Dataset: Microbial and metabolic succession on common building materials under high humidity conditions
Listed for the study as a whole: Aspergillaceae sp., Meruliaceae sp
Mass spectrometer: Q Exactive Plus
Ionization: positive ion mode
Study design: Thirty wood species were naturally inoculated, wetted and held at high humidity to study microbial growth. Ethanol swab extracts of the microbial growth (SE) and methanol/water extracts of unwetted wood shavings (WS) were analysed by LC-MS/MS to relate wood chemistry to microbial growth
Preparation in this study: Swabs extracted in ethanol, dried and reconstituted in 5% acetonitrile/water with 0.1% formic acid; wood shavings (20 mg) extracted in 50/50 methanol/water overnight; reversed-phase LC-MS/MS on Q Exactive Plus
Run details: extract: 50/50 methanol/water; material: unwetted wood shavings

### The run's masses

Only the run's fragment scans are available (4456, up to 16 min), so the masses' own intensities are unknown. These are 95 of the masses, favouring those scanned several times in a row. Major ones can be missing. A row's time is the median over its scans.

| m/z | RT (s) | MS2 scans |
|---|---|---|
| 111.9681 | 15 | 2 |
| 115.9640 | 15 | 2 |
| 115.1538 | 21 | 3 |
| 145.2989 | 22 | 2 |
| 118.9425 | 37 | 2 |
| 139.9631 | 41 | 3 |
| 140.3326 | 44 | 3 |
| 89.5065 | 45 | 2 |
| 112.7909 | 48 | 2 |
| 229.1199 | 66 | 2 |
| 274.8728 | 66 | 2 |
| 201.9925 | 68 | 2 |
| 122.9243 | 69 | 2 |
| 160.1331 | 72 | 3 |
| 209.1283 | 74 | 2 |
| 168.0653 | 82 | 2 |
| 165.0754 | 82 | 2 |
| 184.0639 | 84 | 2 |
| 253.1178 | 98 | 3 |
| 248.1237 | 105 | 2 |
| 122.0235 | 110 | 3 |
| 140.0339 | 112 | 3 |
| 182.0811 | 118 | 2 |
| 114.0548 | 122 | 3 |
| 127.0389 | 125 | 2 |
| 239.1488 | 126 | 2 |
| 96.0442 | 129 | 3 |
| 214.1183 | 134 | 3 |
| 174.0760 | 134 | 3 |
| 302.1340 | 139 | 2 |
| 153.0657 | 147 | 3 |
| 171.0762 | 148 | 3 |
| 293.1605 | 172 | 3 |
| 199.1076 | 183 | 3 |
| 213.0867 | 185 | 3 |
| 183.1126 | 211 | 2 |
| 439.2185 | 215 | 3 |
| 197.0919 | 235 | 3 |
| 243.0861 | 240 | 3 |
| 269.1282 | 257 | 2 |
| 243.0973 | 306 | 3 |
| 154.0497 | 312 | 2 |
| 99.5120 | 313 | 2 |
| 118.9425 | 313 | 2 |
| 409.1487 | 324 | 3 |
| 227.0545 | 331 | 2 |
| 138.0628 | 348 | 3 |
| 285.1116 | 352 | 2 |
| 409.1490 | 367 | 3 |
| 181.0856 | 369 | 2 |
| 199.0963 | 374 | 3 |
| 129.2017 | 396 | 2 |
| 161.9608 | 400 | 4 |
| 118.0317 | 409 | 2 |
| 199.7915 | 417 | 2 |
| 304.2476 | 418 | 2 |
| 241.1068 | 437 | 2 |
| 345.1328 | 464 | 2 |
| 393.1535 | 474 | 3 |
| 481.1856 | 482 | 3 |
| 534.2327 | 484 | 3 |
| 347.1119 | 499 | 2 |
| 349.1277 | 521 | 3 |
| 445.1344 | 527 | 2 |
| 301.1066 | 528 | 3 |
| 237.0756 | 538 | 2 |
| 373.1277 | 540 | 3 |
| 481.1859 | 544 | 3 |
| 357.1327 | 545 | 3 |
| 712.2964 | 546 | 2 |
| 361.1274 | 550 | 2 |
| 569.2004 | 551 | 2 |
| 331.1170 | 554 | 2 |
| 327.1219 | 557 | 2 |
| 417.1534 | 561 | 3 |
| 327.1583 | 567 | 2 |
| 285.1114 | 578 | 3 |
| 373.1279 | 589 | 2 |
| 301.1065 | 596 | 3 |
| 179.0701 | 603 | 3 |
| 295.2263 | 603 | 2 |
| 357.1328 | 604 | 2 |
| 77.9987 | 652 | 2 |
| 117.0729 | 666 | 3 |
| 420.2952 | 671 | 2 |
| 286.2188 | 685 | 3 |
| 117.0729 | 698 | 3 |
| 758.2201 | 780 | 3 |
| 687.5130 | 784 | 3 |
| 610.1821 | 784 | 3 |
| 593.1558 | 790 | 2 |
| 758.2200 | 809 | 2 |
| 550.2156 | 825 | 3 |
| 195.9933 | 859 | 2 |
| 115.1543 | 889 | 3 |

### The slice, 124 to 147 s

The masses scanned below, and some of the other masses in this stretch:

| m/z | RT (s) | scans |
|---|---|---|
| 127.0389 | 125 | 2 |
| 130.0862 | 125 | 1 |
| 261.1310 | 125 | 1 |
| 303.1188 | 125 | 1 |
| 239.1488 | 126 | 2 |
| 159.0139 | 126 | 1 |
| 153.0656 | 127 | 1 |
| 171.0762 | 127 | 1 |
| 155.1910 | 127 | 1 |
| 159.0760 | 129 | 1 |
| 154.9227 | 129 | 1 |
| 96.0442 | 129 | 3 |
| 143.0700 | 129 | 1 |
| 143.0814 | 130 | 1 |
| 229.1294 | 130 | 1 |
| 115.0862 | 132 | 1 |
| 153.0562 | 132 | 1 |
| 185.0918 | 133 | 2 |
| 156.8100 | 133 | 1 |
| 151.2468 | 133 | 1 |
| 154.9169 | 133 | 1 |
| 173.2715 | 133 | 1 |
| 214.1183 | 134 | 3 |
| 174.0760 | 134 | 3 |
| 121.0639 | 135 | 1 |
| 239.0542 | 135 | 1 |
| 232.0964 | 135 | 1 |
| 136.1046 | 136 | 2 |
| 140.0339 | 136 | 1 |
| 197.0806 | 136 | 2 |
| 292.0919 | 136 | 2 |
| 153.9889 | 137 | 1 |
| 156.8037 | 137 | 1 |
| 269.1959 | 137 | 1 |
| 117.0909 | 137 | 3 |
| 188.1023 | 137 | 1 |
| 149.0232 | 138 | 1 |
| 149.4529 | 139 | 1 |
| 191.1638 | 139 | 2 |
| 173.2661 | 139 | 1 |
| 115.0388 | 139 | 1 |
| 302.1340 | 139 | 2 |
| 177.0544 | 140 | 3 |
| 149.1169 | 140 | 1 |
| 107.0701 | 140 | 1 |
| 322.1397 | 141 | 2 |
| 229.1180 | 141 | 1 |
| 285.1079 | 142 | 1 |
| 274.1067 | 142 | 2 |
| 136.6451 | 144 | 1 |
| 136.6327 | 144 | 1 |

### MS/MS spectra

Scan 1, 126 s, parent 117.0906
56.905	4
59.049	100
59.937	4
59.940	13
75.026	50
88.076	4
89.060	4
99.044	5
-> Composition C6H13O2+; not identified further. A better scan would help confirm this.
Assigned peaks:
  59.049 C3H7O+

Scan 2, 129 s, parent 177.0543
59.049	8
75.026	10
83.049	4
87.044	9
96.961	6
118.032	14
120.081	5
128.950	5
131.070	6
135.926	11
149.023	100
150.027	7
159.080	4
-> [M+H-H2O]+ of C10H10O4; probably Monoethyl phthalate, CCOC(=O)c1ccccc1C(=O)O or a near isomer.
Possible structures for C10H10O4 [M+H-H2O]+ (probability):
  Monoethyl phthalate, CCOC(=O)c1ccccc1C(=O)O, p=0.48
  none of these, p=0.52
Assigned peaks:
  149.023 C8H5O3+

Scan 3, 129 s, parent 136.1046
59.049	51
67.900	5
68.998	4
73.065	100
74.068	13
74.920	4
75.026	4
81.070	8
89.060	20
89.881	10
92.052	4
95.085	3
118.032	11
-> Likely 2-(2-Ethoxyethoxy)ethanol, CCOCCOCCO (C6H14O3, [M+H]+). Class: Organooxygen compounds. The selected precursor is its M+1 isotope peak.

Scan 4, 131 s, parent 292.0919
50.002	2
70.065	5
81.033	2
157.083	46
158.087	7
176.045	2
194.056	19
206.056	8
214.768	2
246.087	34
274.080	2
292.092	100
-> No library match. Formula candidates: C9H20NNaO6P+, score 0.15. Neutral losses: CH2O2 to 246.087. By mass alone: 70.065 C4H8N+.

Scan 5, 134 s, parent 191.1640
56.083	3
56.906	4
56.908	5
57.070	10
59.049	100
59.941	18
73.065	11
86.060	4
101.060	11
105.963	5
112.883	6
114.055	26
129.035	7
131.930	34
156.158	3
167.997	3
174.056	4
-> Ion C10H23O3+, likely [M+H]+ of C10H22O3; structure open. Class: Organooxygen compounds.
Possible structures for C10H22O3 [M+H]+ (probability):
  1-(1-butoxypropoxy)propan-1-ol, CCCCOC(CC)OC(O)CC, p=0.05
  3-(3-butoxypropoxy)propan-1-ol, CCCCOCCCOCCCO (in silico), p=0.04
  1-(1-butoxypropan-2-yloxy)propan-2-ol, CCCCOCC(C)OCC(C)O, p=0.03
  none of these, p=0.88
Assigned peaks:
  101.060 C5H9O2+
  73.065 C4H9O+
  59.049 C3H7O+
  57.070 C4H9+

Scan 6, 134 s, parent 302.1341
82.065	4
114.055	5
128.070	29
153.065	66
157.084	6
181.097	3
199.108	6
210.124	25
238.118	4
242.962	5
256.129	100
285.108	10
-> Ion C12H20N3O6+, likely [M+H]+ of C12H19N3O6; structure open. Class: Carboxylic acids and derivatives.
Assigned peaks:
  285.108 C12H17N2O6+
  256.129 C11H18N3O4+
  238.118 C11H16N3O3+
  210.124 C10H16N3O2+
  199.108 C9H15N2O3+
  153.065 C7H9N2O2+
  128.070 C6H10NO2+
  114.055 C5H8NO2+
  82.065 C5H8N+

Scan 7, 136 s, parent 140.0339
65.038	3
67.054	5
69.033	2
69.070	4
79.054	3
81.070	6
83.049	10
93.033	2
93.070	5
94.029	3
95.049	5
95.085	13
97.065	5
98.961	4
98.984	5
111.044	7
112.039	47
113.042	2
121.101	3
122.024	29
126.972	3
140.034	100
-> Ion C6H6NO3+, likely [M+H]+ of C6H5NO3; structure open.
Possible structures for C6H5NO3 [M+H]+ (probability):
  5-Hydroxypicolinic acid, O=C(O)c1ccc(O)cn1, p=0.16
  2-oxo-3H-pyridine-6-carboxylic acid, O=C1CC=CC(C(=O)O)=N1, p=0.03
  none of these, p=0.81
Assigned peaks:
  140.034 C6H6NO3+ (precursor)
  122.024 C6H4NO2+
  112.039 C5H6NO2+
  94.029 C5H4NO+
  69.033 C4H5O+
  65.038 C5H5+

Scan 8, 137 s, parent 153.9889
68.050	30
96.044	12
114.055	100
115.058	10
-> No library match. No formula scored well.

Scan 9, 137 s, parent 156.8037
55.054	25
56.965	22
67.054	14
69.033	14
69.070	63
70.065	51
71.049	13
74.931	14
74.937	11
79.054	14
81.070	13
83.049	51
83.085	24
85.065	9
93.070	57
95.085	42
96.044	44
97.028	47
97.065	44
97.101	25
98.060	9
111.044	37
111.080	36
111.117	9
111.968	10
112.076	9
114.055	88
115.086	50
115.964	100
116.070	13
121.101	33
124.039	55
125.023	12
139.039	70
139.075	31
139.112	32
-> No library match. No formula scored well.

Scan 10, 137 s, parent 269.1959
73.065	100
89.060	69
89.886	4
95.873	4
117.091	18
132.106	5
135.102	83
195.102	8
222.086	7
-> Composition C12H29O6+; not identified further. Class: Organooxygen compounds.
Assigned peaks:
  135.102 C6H15O3+
  117.091 C6H13O2+
  89.060 C4H9O2+
  73.065 C4H9O+

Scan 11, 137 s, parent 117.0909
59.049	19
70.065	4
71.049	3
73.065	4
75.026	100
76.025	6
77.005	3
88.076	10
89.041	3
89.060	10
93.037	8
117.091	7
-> Composition C6H13O2+; not identified further. A better scan would help confirm this. Much of the strong signal is not assigned to this ion.

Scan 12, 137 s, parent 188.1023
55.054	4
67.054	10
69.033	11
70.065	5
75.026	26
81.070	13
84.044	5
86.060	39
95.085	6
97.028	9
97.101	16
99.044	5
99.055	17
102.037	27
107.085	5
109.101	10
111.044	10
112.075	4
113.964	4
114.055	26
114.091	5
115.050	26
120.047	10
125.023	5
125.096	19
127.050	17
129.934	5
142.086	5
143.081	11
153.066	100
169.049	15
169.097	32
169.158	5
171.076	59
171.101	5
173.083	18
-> Ion C7H14N3O3+, likely [M+H]+ of C7H13N3O3; structure open.
Assigned peaks:
  171.076 C7H11N2O3+
  153.066 C7H9N2O2+
  143.081 C6H11N2O2+
  127.050 C5H7N2O2+
  115.050 C4H7N2O2+
  114.091 C6H12NO+
  114.055 C5H8NO2+
  112.075 C6H10NO+
  111.044 C6H7O2+
  99.055 C4H7N2O+
  99.044 C5H7O2+
  97.028 C5H5O2+
  86.060 C4H8NO+
  84.044 C4H6NO+
  81.070 C6H9+
  70.065 C4H8N+
  69.033 C4H5O+
  67.054 C5H7+
  55.054 C4H7+

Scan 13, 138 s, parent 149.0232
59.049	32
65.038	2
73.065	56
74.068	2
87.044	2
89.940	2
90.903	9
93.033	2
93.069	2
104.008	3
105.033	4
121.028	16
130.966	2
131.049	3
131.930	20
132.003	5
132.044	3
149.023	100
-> Ion formula probably C8H5O3+. May be an in-source fragment.

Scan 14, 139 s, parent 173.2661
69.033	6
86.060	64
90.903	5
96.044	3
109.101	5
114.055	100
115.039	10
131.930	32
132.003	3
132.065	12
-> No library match. No formula scored well.

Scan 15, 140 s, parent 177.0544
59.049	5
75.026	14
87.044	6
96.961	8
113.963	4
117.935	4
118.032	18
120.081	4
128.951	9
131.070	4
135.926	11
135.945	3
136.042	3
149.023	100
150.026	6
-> [M+H-H2O]+ of C10H10O4; probably Monoethyl phthalate, CCOC(=O)c1ccccc1C(=O)O or a near isomer.
Possible structures for C10H10O4 [M+H-H2O]+ (probability):
  Monoethyl phthalate, CCOC(=O)c1ccccc1C(=O)O, p=0.49
  none of these, p=0.51
Assigned peaks:
  149.023 C8H5O3+

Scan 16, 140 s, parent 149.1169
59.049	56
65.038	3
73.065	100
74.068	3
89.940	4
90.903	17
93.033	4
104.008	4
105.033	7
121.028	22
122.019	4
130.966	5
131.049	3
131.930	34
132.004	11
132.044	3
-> Ion C7H17O3+, likely [M+H]+ of C7H16O3; structure open. Class: Organooxygen compounds.
Assigned peaks:
  73.065 C4H9O+
  59.049 C3H7O+

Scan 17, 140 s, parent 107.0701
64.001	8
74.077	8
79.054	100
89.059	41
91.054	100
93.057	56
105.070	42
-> Composition C4H11O3+; not identified further. Much of the strong signal is not assigned to this ion.

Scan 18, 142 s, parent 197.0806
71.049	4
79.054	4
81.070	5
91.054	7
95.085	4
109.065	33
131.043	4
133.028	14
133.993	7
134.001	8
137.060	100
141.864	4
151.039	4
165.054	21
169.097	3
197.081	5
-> Composition C10H13O4+; not identified further.
Assigned peaks:
  197.081 C10H13O4+ (precursor)
  165.054 C9H9O3+
  137.060 C8H9O2+
  133.028 C8H5O2+
  109.065 C7H9O+
  91.054 C7H7+
  81.070 C6H9+

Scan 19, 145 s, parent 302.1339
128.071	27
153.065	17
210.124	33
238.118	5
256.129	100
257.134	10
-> Ion C12H20N3O6+, likely [M+H]+ of C12H19N3O6; structure open. Class: Carboxylic acids and derivatives.
Assigned peaks:
  256.129 C11H18N3O4+
  238.118 C11H16N3O3+
  210.124 C10H16N3O2+
  153.065 C7H9N2O2+
  128.071 C6H10NO2+

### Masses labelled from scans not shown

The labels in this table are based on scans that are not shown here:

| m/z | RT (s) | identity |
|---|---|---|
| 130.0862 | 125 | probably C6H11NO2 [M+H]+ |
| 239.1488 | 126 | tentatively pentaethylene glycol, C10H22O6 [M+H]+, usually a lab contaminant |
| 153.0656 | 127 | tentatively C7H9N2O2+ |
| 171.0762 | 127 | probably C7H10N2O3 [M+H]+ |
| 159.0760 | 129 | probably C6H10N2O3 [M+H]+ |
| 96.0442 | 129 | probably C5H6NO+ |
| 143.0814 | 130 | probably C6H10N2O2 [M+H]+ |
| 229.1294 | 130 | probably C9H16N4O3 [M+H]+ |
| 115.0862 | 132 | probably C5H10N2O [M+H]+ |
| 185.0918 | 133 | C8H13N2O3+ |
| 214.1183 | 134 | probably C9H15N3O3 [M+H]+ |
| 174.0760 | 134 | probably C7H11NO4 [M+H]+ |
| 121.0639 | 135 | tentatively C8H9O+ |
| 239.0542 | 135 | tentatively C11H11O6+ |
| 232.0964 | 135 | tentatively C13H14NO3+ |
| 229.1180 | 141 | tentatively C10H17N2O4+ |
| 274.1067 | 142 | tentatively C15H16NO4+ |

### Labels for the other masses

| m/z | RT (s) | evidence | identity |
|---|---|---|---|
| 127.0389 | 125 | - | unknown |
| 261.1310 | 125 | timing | probably [M+Na]+ of the molecule that gives 239.1488 (tentatively pentaethylene glycol), usually a lab contaminant |
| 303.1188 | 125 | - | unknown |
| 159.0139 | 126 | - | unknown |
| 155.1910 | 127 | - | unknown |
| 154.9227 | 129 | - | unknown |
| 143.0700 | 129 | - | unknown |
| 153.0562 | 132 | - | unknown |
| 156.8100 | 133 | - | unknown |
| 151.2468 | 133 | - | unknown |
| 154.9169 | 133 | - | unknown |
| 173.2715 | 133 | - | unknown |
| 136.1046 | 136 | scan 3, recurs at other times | perhaps an isotope peak of C6H15O3+ (perhaps background, or a peak's tail) |
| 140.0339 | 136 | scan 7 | probably C6H5NO3 [M+H]+ |
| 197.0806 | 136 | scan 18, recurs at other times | C10H13O4+ (perhaps background, or a peak's tail) |
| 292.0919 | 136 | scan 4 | unknown |
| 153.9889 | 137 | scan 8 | unknown |
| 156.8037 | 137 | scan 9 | unknown |
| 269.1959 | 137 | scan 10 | C12H29O6+ |
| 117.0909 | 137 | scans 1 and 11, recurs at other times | probably C6H13O2+ (perhaps background, or a peak's tail) |
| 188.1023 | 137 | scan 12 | probably C7H13N3O3 [M+H]+ |
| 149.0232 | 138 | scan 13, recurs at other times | tentatively C8H5O3+ (perhaps background, or a peak's tail) |
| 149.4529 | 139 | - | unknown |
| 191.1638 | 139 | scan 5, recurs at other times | probably C10H22O3 [M+H]+ (perhaps background, or a peak's tail) |
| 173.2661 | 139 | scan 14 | unknown |
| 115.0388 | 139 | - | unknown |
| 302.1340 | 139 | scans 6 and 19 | probably C12H19N3O6 [M+H]+ |
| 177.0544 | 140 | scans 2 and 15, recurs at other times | likely Monoethyl phthalate or an isomer, C10H10O4 [M+H-H2O]+, usually a lab contaminant (perhaps background, or a peak's tail) |
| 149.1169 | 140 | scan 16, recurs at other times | probably C7H16O3 [M+H]+ (perhaps background, or a peak's tail) |
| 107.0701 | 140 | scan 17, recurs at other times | probably C4H11O3+ (the spectrum may be mixed) (perhaps background, or a peak's tail) |
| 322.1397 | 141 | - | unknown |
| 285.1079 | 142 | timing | probably [M+H-NH3]+ of the molecule that gives 302.1340 (C12H19N3O6) |
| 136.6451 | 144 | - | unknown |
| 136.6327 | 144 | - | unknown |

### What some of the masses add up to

- At 126 s, 2 masses probably come from one molecule, tentatively pentaethylene glycol (C10H22O6), usually a lab contaminant: 239.1488 [M+H]+ and 261.1310 [M+Na]+.
- At 139 s, 2 masses probably come from one molecule, C12H19N3O6: 302.1340 [M+H]+ and 285.1079 [M+H-NH3]+.